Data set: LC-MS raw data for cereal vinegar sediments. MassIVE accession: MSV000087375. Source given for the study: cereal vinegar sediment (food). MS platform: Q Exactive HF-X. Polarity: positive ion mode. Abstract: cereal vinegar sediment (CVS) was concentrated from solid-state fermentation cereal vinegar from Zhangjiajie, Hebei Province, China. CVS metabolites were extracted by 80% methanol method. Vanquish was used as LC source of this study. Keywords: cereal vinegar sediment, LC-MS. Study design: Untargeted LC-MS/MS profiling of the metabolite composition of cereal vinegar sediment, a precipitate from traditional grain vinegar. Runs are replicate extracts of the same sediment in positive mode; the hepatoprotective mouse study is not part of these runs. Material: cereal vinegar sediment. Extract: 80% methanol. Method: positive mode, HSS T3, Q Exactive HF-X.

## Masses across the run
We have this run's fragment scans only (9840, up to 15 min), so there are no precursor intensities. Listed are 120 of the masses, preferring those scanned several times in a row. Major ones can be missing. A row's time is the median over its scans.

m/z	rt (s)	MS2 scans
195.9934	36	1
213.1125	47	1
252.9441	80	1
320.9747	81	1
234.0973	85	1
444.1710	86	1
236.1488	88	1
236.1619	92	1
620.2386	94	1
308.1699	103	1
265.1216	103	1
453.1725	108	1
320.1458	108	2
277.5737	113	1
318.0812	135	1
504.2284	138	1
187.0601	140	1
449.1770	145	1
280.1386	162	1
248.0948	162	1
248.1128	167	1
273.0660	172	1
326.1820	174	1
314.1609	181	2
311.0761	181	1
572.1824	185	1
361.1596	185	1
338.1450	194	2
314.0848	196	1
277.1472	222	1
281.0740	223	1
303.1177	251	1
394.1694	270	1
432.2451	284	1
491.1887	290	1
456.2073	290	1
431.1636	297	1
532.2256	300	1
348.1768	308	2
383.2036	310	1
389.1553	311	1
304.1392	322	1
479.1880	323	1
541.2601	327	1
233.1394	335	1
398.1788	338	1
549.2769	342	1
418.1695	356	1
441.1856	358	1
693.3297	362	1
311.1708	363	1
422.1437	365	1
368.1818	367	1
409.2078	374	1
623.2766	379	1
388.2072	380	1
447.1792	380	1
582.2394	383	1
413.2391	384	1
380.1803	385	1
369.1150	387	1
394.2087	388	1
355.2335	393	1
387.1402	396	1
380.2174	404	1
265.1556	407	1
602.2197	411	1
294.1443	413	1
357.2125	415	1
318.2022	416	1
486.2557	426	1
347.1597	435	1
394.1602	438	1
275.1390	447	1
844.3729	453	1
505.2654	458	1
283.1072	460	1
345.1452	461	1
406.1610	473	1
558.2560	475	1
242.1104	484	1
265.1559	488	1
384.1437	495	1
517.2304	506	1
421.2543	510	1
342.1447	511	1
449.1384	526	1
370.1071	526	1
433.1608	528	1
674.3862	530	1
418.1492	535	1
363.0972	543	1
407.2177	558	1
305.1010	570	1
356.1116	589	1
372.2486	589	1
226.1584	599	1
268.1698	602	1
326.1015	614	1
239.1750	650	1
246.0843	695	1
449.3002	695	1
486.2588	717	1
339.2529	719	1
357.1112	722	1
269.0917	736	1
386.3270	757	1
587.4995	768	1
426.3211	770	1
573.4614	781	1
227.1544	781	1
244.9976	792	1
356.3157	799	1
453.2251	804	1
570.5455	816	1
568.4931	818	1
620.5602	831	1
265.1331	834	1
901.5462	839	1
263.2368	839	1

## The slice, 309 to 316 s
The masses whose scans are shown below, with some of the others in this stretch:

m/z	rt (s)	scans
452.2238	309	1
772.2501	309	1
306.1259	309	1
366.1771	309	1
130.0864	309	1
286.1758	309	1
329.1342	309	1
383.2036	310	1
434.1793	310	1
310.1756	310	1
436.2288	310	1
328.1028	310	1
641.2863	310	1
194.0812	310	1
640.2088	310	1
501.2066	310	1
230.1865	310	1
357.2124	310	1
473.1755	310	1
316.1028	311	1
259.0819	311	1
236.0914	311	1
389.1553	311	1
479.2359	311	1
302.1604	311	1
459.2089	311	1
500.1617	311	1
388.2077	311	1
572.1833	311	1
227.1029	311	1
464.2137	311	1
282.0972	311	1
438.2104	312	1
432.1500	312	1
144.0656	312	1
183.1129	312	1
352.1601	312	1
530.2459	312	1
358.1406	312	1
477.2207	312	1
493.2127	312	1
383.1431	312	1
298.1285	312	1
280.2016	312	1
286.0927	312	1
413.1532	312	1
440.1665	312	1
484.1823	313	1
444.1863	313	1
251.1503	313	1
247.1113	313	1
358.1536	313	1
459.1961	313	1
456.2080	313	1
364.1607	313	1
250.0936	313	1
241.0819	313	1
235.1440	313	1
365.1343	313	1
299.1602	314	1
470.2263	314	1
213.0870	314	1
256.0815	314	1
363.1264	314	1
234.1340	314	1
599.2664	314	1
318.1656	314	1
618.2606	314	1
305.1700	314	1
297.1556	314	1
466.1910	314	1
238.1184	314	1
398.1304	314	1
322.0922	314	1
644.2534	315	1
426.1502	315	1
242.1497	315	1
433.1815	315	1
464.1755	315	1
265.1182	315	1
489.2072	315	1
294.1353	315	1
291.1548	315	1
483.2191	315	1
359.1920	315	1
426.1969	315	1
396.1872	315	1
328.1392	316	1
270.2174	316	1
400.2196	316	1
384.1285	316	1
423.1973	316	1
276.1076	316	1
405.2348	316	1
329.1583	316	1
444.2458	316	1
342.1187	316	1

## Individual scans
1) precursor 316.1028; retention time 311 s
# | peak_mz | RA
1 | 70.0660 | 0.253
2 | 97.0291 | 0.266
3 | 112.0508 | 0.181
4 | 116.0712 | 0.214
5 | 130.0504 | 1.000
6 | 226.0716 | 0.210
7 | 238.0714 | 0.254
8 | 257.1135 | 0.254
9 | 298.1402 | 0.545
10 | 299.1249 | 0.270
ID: Ion formula C13H18NO8+; adduct and structure open. Another ion of the same compound would help confirm this.
Peaks: 238.0714 C11H12NO5+; 226.0716 C10H12NO5+; 130.0504 C5H8NO3+; 116.0712 C5H10NO2+; 97.0291 C5H5O2+; 70.0660 C4H8N+

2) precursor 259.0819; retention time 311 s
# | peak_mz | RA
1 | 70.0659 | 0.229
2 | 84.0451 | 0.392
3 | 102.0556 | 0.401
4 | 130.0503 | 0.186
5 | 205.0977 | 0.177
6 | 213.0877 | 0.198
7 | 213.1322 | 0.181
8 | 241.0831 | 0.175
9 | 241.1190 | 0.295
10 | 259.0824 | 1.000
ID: Fragments with one fitting formula: 130.0503 C5H8NO3+, 102.0556 C4H8NO2+, 84.0451 C4H6NO+, 70.0659 C4H8N+. Commonly read as 84.0451 (glutamate or glutamine fragment), 70.0659 (proline immonium), though other structures fit.

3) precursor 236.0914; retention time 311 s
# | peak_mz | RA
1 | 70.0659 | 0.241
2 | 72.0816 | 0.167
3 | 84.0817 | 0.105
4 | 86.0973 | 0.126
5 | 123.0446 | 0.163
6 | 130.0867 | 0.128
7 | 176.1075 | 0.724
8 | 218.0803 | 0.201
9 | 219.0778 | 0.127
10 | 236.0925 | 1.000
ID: Ion formula C12H14NO4+; adduct and structure open.
Peaks: 236.0925 C12H14NO4+ (precursor); 123.0446 C7H7O2+; 84.0817 C5H10N+; 72.0816 C4H10N+; 70.0659 C4H8N+

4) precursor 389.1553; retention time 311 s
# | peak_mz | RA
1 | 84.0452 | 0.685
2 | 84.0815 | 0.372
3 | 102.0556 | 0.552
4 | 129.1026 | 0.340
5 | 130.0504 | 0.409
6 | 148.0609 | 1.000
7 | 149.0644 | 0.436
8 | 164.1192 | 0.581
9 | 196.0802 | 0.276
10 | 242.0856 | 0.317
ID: Fragments with one fitting formula: 164.1192 C9H14N3+, 148.0609 C5H10NO4+, 130.0504 C5H8NO3+, 129.1026 C6H13N2O+, 102.0556 C4H8NO2+, 84.0815 C5H10N+, 84.0452 C4H6NO+. Commonly read as 84.0815 (lysine or pipecolate immonium), 84.0452 (glutamate or glutamine fragment), though other structures fit.

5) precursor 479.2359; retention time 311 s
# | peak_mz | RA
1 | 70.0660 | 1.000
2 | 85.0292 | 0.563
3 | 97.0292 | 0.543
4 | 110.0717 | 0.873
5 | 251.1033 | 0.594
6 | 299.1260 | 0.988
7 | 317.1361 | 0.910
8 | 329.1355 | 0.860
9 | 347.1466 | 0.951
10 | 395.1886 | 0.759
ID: Fragments with one fitting formula: 110.0717 C5H8N3+, 97.0292 C5H5O2+, 85.0292 C4H5O2+. Commonly read as 110.0717 (histidine immonium), though other structures fit.

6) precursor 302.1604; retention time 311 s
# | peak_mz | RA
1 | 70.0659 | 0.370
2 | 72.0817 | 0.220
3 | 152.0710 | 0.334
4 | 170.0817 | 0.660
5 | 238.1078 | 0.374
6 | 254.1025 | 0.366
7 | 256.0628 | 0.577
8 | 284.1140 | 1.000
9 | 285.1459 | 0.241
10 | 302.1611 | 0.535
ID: Tentative composition C14H24NO6+. This scan alone may not settle the call.
Peaks: 302.1611 C14H24NO6+ (precursor); 254.1025 C12H16NO5+; 238.1078 C12H16NO4+; 170.0817 C8H12NO3+; 152.0710 C8H10NO2+; 72.0817 C4H10N+; 70.0659 C4H8N+

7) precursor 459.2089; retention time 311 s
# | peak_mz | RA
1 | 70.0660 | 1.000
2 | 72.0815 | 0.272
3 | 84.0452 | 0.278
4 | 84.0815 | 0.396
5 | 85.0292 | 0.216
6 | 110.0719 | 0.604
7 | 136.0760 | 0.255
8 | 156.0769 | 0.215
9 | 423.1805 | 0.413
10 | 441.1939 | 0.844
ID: Fragments with one fitting formula: 136.0760 C8H10NO+, 110.0719 C5H8N3+, 85.0292 C4H5O2+, 84.0815 C5H10N+, 84.0452 C4H6NO+, 72.0815 C4H10N+, 70.0660 C4H8N+. Commonly read as 136.0760 (tyrosine immonium), 110.0719 (histidine immonium), 84.0815 (lysine or pipecolate immonium), though other structures fit.

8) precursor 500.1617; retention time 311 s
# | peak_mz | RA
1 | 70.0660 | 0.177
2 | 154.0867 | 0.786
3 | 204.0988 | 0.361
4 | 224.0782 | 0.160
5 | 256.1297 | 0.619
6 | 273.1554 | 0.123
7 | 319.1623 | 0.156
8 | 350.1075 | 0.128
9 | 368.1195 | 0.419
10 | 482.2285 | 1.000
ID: Fragments with one fitting formula: 154.0867 C8H12NO2+, 70.0660 C4H8N+. Commonly read as 70.0660 (proline immonium), though other structures fit.

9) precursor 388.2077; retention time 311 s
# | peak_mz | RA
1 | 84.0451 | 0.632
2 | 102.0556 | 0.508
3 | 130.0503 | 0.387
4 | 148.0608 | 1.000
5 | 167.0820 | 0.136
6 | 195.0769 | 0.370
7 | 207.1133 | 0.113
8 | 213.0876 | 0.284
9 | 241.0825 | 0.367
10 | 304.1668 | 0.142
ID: Ion C17H30N3O7+, likely [M+H]+ of C17H29N3O7; structure open.
Peaks: 304.1668 C16H22N3O3+; 241.0825 C10H13N2O5+; 213.0876 C9H13N2O4+; 207.1133 C11H15N2O2+; 195.0769 C9H11N2O3+; 167.0820 C8H11N2O2+; 148.0608 C5H10NO4+; 130.0503 C5H8NO3+; 102.0556 C4H8NO2+; 84.0451 C4H6NO+

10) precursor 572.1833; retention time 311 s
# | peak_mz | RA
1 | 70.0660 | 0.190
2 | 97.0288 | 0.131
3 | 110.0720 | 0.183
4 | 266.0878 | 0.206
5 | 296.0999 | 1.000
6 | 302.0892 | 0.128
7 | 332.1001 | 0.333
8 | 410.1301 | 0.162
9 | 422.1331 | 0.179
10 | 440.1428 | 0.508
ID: Neutral losses: C5H8O4 to 440.1428. Fragments with one fitting formula: 110.0720 C5H8N3+, 97.0288 C5H5O2+, 70.0660 C4H8N+. Commonly read as 110.0720 (histidine immonium), 70.0660 (proline immonium), though other structures fit. Formula candidates: C22H30N5O13+ 0.39.

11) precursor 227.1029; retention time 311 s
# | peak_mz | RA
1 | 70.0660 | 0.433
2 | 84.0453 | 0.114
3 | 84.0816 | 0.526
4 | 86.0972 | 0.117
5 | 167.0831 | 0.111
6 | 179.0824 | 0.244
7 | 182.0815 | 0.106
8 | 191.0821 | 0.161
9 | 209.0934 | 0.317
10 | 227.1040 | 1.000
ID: Ion formula C10H15N2O4+; adduct and structure open. Likely class: Carboxylic acids and derivatives.
Peaks: 227.1040 C10H15N2O4+ (precursor); 209.0934 C10H13N2O3+; 191.0821 C10H11N2O2+; 182.0815 C9H12NO3+; 179.0824 C9H11N2O2+; 167.0831 C8H11N2O2+; 86.0972 C5H12N+; 84.0816 C5H10N+; 84.0453 C4H6NO+; 70.0660 C4H8N+

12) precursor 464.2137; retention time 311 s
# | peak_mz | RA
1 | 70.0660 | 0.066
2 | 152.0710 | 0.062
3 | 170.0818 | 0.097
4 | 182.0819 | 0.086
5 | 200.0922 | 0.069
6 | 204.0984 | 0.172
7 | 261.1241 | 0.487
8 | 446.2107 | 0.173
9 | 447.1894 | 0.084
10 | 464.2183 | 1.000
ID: Tentative composition C21H30N5O7+.
Peaks: 464.2183 C21H30N5O7+ (precursor); 447.1894 C21H27N4O7+; 261.1241 C14H17N2O3+; 204.0984 C7H14N3O4+; 200.0922 C9H14NO4+; 182.0819 C9H12NO3+; 170.0818 C8H12NO3+; 152.0710 C8H10NO2+; 70.0660 C4H8N+

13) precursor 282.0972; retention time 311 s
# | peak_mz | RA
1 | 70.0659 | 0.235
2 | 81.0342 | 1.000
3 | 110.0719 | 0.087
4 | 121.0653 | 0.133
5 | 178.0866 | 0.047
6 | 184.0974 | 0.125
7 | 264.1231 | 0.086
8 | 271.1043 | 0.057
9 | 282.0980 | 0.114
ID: Tentative composition C13H16NO6+.
Peaks: 282.0980 C13H16NO6+ (precursor); 184.0974 C9H14NO3+; 178.0866 C10H12NO2+; 121.0653 C8H9O+; 81.0342 C5H5O+; 70.0659 C4H8N+

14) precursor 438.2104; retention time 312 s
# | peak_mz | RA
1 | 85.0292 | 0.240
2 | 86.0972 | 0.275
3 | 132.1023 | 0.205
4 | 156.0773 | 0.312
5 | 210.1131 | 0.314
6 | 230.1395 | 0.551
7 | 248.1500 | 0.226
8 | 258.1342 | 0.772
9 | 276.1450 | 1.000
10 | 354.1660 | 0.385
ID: Fragments with one fitting formula: 156.0773 C6H10N3O2+, 132.1023 C6H14NO2+, 86.0972 C5H12N+, 85.0292 C4H5O2+. Commonly read as 86.0972 (leucine or isoleucine immonium), though other structures fit.

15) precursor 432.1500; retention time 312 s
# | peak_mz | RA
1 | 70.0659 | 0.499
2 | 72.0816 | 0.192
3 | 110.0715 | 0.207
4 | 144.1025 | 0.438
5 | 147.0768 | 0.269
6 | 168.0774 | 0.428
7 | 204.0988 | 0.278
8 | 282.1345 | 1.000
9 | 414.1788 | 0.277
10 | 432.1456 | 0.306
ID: Fragments with one fitting formula: 168.0774 C7H10N3O2+, 147.0768 C5H11N2O3+, 144.1025 C7H14NO2+, 110.0715 C5H8N3+, 72.0816 C4H10N+, 70.0659 C4H8N+. Commonly read as 110.0715 (histidine immonium), 70.0659 (proline immonium), though other structures fit.

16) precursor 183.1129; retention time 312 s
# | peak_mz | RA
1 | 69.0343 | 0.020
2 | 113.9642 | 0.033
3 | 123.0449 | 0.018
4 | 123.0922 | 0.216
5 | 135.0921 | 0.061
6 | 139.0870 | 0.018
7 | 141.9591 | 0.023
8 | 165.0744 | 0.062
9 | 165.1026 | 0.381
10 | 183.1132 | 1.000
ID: Ion formula C9H15N2O2+; adduct and structure open.
Peaks: 183.1132 C9H15N2O2+ (precursor); 165.1026 C9H13N2O+; 139.0870 C7H11N2O+; 135.0921 C8H11N2+; 123.0922 C7H11N2+; 123.0449 C7H7O2+; 69.0343 C4H5O+

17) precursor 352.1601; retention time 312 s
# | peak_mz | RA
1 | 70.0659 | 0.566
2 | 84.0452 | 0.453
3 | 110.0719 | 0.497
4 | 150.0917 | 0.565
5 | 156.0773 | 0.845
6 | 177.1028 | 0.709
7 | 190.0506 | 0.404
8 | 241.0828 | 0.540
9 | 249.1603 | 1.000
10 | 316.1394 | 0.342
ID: Tentative composition C14H26NO9+. Another ion of the same compound would help confirm this.
Peaks: 190.0506 C10H8NO3+; 150.0917 C9H12NO+; 84.0452 C4H6NO+; 70.0659 C4H8N+

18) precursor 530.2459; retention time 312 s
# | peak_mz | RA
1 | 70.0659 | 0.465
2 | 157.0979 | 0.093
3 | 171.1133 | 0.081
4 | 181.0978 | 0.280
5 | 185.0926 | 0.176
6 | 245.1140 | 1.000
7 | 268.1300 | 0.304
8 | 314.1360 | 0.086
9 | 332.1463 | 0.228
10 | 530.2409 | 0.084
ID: Tentative composition C22H36N5O10+. This spectrum alone may not be enough to confirm it.
Peaks: 332.1463 C13H22N3O7+; 314.1360 C13H20N3O6+; 268.1300 C12H18N3O4+; 245.1140 C10H17N2O5+; 185.0926 C8H13N2O3+; 181.0978 C9H13N2O2+; 171.1133 C8H15N2O2+; 157.0979 C7H13N2O2+; 70.0659 C4H8N+

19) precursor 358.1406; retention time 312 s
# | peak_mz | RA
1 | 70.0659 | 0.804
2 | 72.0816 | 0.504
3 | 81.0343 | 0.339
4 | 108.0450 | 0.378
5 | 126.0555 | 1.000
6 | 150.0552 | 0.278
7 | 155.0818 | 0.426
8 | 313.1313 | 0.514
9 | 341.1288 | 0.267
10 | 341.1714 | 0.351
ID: Fragments with one fitting formula: 155.0818 C7H11N2O2+, 150.0552 C8H8NO2+, 126.0555 C6H8NO2+, 108.0450 C6H6NO+, 81.0343 C5H5O+, 72.0816 C4H10N+, 70.0659 C4H8N+. Commonly read as 70.0659 (proline immonium), though other structures fit.

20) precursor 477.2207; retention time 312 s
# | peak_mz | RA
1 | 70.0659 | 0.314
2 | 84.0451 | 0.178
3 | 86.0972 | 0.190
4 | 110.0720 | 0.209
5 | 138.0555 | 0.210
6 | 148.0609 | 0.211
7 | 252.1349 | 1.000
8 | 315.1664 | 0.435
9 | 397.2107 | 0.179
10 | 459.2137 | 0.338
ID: Formula candidates: C22H34N2NaO8+ 0.85. Top candidate: [M+Na]+ of C22H34N2O8. If C22H34N2NaO8+: peaks explained: 459.2137 C22H32N2NaO7+, 397.2107 C21H30N2NaO4+, 148.0609 C5H10NO4+, 138.0555 C7H8NO2+, 86.0972 C5H12N+, 84.0451 C4H6NO+, 70.0659 C4H8N+.

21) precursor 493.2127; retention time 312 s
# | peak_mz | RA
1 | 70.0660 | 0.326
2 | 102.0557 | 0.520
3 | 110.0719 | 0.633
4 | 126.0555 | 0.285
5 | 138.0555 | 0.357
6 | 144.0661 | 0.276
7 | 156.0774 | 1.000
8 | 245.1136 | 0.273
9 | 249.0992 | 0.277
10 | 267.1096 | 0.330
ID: Fragments with one fitting formula: 156.0774 C6H10N3O2+, 144.0661 C6H10NO3+, 138.0555 C7H8NO2+, 126.0555 C6H8NO2+, 110.0719 C5H8N3+, 102.0557 C4H8NO2+. Commonly read as 110.0719 (histidine immonium), though other structures fit.

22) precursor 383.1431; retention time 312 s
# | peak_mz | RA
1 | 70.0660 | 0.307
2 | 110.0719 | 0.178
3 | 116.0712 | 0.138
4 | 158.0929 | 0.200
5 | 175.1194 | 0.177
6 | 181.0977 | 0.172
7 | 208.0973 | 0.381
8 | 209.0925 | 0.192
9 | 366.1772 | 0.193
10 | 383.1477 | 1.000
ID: Fragments with one fitting formula: 158.0929 C6H12N3O2+, 116.0712 C5H10NO2+, 110.0719 C5H8N3+, 70.0660 C4H8N+. Commonly read as 110.0719 (histidine immonium), 70.0660 (proline immonium), though other structures fit.

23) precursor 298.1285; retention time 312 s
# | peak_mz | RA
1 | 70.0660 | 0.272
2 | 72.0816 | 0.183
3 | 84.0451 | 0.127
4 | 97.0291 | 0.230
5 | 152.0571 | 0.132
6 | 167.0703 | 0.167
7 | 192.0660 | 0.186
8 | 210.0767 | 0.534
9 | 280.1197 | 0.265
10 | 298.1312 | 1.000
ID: Tentative composition C14H20NO6+.
Peaks: 298.1312 C14H20NO6+ (precursor); 280.1197 C14H18NO5+; 210.0767 C10H12NO4+; 192.0660 C10H10NO3+; 167.0703 C9H11O3+; 97.0291 C5H5O2+; 84.0451 C4H6NO+; 72.0816 C4H10N+; 70.0660 C4H8N+

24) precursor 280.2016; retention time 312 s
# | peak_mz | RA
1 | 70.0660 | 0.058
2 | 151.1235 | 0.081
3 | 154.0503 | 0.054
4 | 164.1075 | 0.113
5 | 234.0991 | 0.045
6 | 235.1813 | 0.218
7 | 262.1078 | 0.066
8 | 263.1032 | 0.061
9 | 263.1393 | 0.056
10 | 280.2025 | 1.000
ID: Neutral losses: CH3NO to 235.1813. Fragments with one fitting formula: 164.1075 C10H14NO+, 151.1235 C9H15N2+, 70.0660 C4H8N+. Commonly read as 70.0660 (proline immonium), though other structures fit. Formula candidates: C15H26N3O2+ 0.40.

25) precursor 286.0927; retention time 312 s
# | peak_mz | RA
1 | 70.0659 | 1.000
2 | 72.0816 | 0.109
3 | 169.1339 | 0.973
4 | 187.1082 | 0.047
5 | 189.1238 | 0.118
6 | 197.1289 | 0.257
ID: Fragments with one fitting formula: 72.0816 C4H10N+, 70.0659 C4H8N+. Commonly read as 70.0659 (proline immonium), though other structures fit.

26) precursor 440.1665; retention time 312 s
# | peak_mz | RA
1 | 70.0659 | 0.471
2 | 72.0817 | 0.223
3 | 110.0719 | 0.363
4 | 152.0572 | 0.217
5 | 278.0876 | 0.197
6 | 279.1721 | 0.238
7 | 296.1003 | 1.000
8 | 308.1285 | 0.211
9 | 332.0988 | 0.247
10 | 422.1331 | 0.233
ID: Fragments with one fitting formula: 110.0719 C5H8N3+, 70.0659 C4H8N+. Commonly read as 110.0719 (histidine immonium), 70.0659 (proline immonium), though other structures fit.

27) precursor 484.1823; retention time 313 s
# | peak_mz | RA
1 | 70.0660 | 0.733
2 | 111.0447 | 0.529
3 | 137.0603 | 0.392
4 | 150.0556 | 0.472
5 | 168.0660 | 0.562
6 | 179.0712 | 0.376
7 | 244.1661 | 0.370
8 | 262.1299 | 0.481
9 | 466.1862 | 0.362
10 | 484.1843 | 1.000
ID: Fragments with one fitting formula: 168.0660 C8H10NO3+, 111.0447 C6H7O2+, 70.0660 C4H8N+. Commonly read as 70.0660 (proline immonium), though other structures fit.

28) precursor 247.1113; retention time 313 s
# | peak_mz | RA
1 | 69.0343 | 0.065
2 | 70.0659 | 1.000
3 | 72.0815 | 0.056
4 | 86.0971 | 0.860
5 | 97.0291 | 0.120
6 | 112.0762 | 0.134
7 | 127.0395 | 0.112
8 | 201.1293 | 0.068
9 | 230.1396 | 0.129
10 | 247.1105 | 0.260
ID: Tentative composition C10H19N2O3S+. This spectrum alone may not be enough to confirm it.
Peaks: 247.1105 C10H19N2O3S+ (precursor); 127.0395 C6H7O3+; 112.0762 C6H10NO+; 97.0291 C5H5O2+; 86.0971 C5H12N+; 72.0815 C4H10N+; 70.0659 C4H8N+; 69.0343 C4H5O+
Ranked candidates for C10H18N2O3S [M+H]+: Prolyl-Methionine, CSCCC(NC(=O)C1CCCN1)C(=O)O 0.41; none of these 0.59

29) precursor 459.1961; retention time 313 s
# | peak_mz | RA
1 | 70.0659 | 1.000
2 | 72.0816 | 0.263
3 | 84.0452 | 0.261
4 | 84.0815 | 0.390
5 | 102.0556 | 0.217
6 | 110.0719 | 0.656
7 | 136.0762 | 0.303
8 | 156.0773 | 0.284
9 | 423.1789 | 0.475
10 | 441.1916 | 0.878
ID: Fragments with one fitting formula: 156.0773 C6H10N3O2+, 136.0762 C8H10NO+, 110.0719 C5H8N3+, 102.0556 C4H8NO2+, 84.0815 C5H10N+, 84.0452 C4H6NO+, 72.0816 C4H10N+, 70.0659 C4H8N+. Commonly read as 136.0762 (tyrosine immonium), 110.0719 (histidine immonium), 84.0815 (lysine or pipecolate immonium), though other structures fit.

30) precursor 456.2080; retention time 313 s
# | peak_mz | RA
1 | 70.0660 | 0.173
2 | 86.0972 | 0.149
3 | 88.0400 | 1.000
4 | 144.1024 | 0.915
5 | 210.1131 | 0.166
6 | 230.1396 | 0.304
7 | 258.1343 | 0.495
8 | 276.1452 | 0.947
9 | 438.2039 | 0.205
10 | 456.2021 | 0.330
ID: Ion C18H34NO12+, likely [M+H]+ of C18H33NO12; structure open.
Peaks: 276.1452 C12H22NO6+; 258.1343 C12H20NO5+; 230.1396 C11H20NO4+; 210.1131 C11H16NO3+; 144.1024 C7H14NO2+; 88.0400 C3H6NO2+; 86.0972 C5H12N+; 70.0660 C4H8N+

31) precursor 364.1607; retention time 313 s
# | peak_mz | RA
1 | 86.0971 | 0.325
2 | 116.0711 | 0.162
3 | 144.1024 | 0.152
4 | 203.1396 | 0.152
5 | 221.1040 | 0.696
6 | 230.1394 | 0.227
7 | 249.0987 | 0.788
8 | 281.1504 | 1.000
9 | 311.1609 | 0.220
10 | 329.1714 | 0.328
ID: Likely Pglu-his-pro, O=C1CCC(C(=O)NC(Cc2c[nH]cn2)C(=O)N2CCCC2C(=O)O)N1 or a close isomer (C16H21N5O5, [M+H]+).
Peaks: 311.1609 C13H21N5O4+•; 281.1504 C14H21N2O4+; 249.0987 C11H13N4O3+; 221.1040 C10H13N4O2+; 144.1024 C7H14NO2+; 116.0711 C5H10NO2+; 86.0971 C5H12N+
Ranked candidates for C16H21N5O5 [M+H]+: Pglu-his-pro, O=C1CCC(C(=O)NC(Cc2c[nH]cn2)C(=O)N2CCCC2C(=O)O)N1 0.39; none of these 0.61

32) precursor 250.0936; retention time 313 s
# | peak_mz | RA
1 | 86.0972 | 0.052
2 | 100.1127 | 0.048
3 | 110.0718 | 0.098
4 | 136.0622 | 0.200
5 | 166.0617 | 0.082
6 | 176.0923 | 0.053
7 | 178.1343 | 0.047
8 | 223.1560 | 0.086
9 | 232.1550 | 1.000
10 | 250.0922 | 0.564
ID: Fragments with one fitting formula: 136.0622 C5H6N5+, 110.0718 C5H8N3+, 86.0972 C5H12N+. Commonly read as 136.0622 (protonated adenine), though other structures fit.

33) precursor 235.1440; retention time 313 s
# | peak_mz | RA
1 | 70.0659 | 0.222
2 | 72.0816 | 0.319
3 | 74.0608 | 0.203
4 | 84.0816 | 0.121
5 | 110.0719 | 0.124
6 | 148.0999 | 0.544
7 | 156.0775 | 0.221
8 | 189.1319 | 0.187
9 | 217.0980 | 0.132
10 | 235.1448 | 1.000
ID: Tentative composition C13H19N2O2+. This spectrum alone may not be enough to confirm it.
Peaks: 235.1448 C13H19N2O2+ (precursor); 148.0999 C9H12N2+•; 84.0816 C5H10N+; 74.0608 C3H8NO+; 72.0816 C4H10N+; 70.0659 C4H8N+
Ranked candidates for C13H18N2O2 [M+H]+: N-(4-acetylphenyl)-2-amino-3-methylbutanamide, CC(=O)c1ccc(NC(=O)C(N)C(C)C)cc1 0.07; CC(C)C(N)C(=O)NC=Cc1ccc(O)cc1 (in silico) 0.03; none of these 0.90

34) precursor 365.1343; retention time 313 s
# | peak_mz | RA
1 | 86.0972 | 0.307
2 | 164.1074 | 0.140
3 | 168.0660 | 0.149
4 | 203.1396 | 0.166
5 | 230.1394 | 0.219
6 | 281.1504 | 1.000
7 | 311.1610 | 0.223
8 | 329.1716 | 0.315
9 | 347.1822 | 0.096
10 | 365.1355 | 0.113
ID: Fragments with one fitting formula: 168.0660 C8H10NO3+, 164.1074 C10H14NO+, 86.0972 C5H12N+. Commonly read as 86.0972 (leucine or isoleucine immonium), though other structures fit.

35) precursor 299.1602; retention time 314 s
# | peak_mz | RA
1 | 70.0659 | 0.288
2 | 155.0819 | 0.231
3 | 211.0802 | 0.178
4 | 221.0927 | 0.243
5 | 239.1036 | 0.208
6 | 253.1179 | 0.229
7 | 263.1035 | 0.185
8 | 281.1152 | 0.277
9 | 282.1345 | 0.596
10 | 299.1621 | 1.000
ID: Ion C14H23N2O5+, likely [M+H]+ of C14H22N2O5; structure open.
Peaks: 299.1621 C14H23N2O5+ (precursor); 282.1345 C14H20NO5+; 239.1036 C11H15N2O4+; 221.0927 C11H13N2O3+; 155.0819 C7H11N2O2+; 70.0659 C4H8N+

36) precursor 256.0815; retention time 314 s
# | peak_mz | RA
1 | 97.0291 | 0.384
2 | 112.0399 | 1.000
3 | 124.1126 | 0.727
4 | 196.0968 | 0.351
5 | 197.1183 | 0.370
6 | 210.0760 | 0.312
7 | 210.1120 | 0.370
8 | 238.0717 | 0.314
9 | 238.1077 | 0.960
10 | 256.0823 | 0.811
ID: Ion formula C11H14NO6+; adduct and structure open.
Peaks: 256.0823 C11H14NO6+ (precursor); 238.0717 C11H12NO5+; 124.1126 C8H14N+; 112.0399 C5H6NO2+; 97.0291 C5H5O2+

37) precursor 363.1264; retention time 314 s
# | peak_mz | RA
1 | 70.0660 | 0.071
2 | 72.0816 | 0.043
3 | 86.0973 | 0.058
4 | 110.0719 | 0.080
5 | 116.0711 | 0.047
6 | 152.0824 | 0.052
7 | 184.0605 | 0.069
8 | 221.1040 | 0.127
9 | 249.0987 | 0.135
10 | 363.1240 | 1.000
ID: Fragments with one fitting formula: 152.0824 C7H10N3O+, 116.0711 C5H10NO2+, 110.0719 C5H8N3+, 86.0973 C5H12N+, 72.0816 C4H10N+, 70.0660 C4H8N+. Commonly read as 110.0719 (histidine immonium), 86.0973 (leucine or isoleucine immonium), 70.0660 (proline immonium), though other structures fit.

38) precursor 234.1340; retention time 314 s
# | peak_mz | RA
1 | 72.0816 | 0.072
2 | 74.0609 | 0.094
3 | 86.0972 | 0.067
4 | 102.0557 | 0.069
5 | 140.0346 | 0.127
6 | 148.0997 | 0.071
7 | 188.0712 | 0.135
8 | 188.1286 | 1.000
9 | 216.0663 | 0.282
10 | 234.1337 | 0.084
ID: Ion C10H20NO5+, likely [M+H]+ of C10H19NO5; structure open. Likely class: Carboxylic acids and derivatives.
Peaks: 234.1337 C10H20NO5+ (precursor); 188.1286 C9H18NO3+; 102.0557 C4H8NO2+; 86.0972 C5H12N+; 74.0609 C3H8NO+; 72.0816 C4H10N+

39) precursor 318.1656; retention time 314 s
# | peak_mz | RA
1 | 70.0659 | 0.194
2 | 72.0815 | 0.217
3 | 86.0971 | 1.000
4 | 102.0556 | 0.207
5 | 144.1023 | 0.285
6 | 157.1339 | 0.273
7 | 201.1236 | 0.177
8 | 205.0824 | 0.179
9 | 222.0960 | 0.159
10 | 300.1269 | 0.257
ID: Ion C13H24N3O6+, likely [M+H]+ of C13H23N3O6; structure open.
Peaks: 205.0824 C7H13N2O5+; 201.1236 C9H17N2O3+; 157.1339 C8H17N2O+; 144.1023 C7H14NO2+; 102.0556 C4H8NO2+; 86.0971 C5H12N+; 72.0815 C4H10N+; 70.0659 C4H8N+

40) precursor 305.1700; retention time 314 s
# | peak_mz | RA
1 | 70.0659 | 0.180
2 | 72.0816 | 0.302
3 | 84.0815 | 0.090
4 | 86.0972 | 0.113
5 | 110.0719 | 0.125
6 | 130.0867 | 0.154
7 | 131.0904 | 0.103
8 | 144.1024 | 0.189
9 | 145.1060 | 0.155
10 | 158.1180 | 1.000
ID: Formula candidates: C13H25N2O6+ 0.86. Top candidate: [M+H]+ of C13H24N2O6. If C13H25N2O6+: fragments: 158.1180 C8H16NO2+, 144.1024 C7H14NO2+, 130.0867 C6H12NO2+, 86.0972 C5H12N+, 84.0815 C5H10N+, 72.0816 C4H10N+, 70.0659 C4H8N+.

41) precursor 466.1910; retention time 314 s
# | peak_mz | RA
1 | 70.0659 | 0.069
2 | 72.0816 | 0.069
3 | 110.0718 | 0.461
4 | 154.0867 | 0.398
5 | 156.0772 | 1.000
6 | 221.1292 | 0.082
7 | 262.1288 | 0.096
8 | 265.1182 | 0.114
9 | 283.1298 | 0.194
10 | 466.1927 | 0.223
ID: Tentative composition C19H32NO12+. Another ion of the same compound would help confirm this.

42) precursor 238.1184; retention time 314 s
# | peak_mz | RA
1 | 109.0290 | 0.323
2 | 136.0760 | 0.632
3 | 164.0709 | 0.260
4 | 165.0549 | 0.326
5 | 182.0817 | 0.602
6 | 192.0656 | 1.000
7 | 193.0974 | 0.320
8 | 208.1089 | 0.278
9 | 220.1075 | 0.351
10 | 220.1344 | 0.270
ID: Neutral losses: CH2O to 208.1089, CH3NO to 193.0974. Fragments with one fitting formula: 136.0760 C8H10NO+, 109.0290 C6H5O2+. Commonly read as 136.0760 (tyrosine immonium), though other structures fit.

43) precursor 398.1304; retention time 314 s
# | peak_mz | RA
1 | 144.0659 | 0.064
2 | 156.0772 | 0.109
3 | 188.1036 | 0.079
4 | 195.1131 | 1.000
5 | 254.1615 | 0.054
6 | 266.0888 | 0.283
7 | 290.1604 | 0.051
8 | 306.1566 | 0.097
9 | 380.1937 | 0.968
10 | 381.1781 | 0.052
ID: Neutral losses: C5H8O4 to 266.0888. Fragments with one fitting formula: 156.0772 C6H10N3O2+, 144.0659 C6H10NO3+.

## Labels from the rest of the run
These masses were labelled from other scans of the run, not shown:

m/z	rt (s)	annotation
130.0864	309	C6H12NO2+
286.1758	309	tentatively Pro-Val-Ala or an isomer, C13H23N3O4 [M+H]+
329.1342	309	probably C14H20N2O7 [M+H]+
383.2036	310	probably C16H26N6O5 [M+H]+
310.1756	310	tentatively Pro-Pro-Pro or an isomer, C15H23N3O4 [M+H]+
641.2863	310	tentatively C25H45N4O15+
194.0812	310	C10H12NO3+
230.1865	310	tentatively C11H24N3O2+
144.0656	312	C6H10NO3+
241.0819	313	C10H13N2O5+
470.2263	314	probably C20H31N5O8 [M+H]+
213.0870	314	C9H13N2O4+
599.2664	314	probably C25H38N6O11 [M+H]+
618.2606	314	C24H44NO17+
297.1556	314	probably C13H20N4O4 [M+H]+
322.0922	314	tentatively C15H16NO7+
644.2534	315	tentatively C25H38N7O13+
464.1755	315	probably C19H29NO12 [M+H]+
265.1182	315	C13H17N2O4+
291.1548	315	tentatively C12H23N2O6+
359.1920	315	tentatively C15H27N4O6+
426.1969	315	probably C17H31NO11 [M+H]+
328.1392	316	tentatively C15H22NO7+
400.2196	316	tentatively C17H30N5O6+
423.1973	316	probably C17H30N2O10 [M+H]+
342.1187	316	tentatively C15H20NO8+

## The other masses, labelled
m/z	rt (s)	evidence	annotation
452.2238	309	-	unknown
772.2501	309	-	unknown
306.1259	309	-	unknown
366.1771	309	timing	probably [M+H-NH3]+ of the molecule that gives 383.2036 (C16H26N6O5)
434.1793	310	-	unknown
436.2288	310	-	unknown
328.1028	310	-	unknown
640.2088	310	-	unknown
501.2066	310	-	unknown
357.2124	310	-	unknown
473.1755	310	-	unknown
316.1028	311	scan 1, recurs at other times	probably C13H18NO8+ (perhaps background, or a peak's tail)
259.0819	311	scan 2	unknown
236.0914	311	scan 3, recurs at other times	C12H14NO4+ (perhaps background, or a peak's tail)
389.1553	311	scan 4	unknown
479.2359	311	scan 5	unknown
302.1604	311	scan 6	tentatively C14H24NO6+
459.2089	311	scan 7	unknown
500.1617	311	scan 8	unknown
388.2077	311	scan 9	probably C17H29N3O7 [M+H]+
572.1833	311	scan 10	unknown
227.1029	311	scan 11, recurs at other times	C10H15N2O4+ (perhaps background, or a peak's tail)
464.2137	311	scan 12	tentatively C21H30N5O7+
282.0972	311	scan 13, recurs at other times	tentatively C13H16NO6+ (perhaps background, or a peak's tail)
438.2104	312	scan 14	unknown
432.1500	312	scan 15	unknown
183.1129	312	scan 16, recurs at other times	C9H15N2O2+ (perhaps background, or a peak's tail)
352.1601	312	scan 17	tentatively C14H26NO9+
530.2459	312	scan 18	tentatively C22H36N5O10+
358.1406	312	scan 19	unknown
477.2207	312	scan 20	unknown
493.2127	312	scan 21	unknown
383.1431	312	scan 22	unknown
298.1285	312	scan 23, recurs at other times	tentatively C14H20NO6+ (perhaps background, or a peak's tail)
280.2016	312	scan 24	unknown
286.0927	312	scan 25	unknown
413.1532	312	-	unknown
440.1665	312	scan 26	unknown
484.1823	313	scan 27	unknown
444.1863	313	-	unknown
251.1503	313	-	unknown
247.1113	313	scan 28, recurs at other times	tentatively C10H19N2O3S+ (perhaps background, or a peak's tail)
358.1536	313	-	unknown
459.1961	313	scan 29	unknown
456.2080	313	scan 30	probably C18H33NO12 [M+H]+
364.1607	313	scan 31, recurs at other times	likely Pglu-his-pro or an isomer, C16H21N5O5 [M+H]+ (perhaps background, or a peak's tail)
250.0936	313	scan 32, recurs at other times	unknown (perhaps background, or a peak's tail)
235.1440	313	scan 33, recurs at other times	tentatively C13H19N2O2+ (perhaps background, or a peak's tail)
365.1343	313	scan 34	unknown
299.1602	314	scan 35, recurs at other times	probably C14H22N2O5 [M+H]+ (perhaps background, or a peak's tail)
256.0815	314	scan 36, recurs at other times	C11H14NO6+ (perhaps background, or a peak's tail)
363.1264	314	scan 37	unknown
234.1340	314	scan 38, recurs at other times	probably C10H19NO5 [M+H]+ (perhaps background, or a peak's tail)
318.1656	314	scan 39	probably C13H23N3O6 [M+H]+
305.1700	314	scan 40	unknown
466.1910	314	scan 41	tentatively C19H32NO12+
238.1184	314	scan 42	unknown
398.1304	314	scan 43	unknown
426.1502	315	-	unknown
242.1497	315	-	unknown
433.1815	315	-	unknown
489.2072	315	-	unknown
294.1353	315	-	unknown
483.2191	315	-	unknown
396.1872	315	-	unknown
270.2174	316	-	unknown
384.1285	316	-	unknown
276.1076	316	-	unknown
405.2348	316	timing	probably [M+NH4]+ of the molecule that gives 388.2077 (C17H29N3O7)
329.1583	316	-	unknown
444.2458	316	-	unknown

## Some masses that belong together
- At 310 s, 2 masses probably come from one molecule, C16H26N6O5: 383.2036 [M+H]+ and 366.1771 [M+H-NH3]+.
- At 311 s, 2 masses probably come from one molecule, C17H29N3O7: 388.2077 [M+H]+ and 405.2348 [M+NH4]+.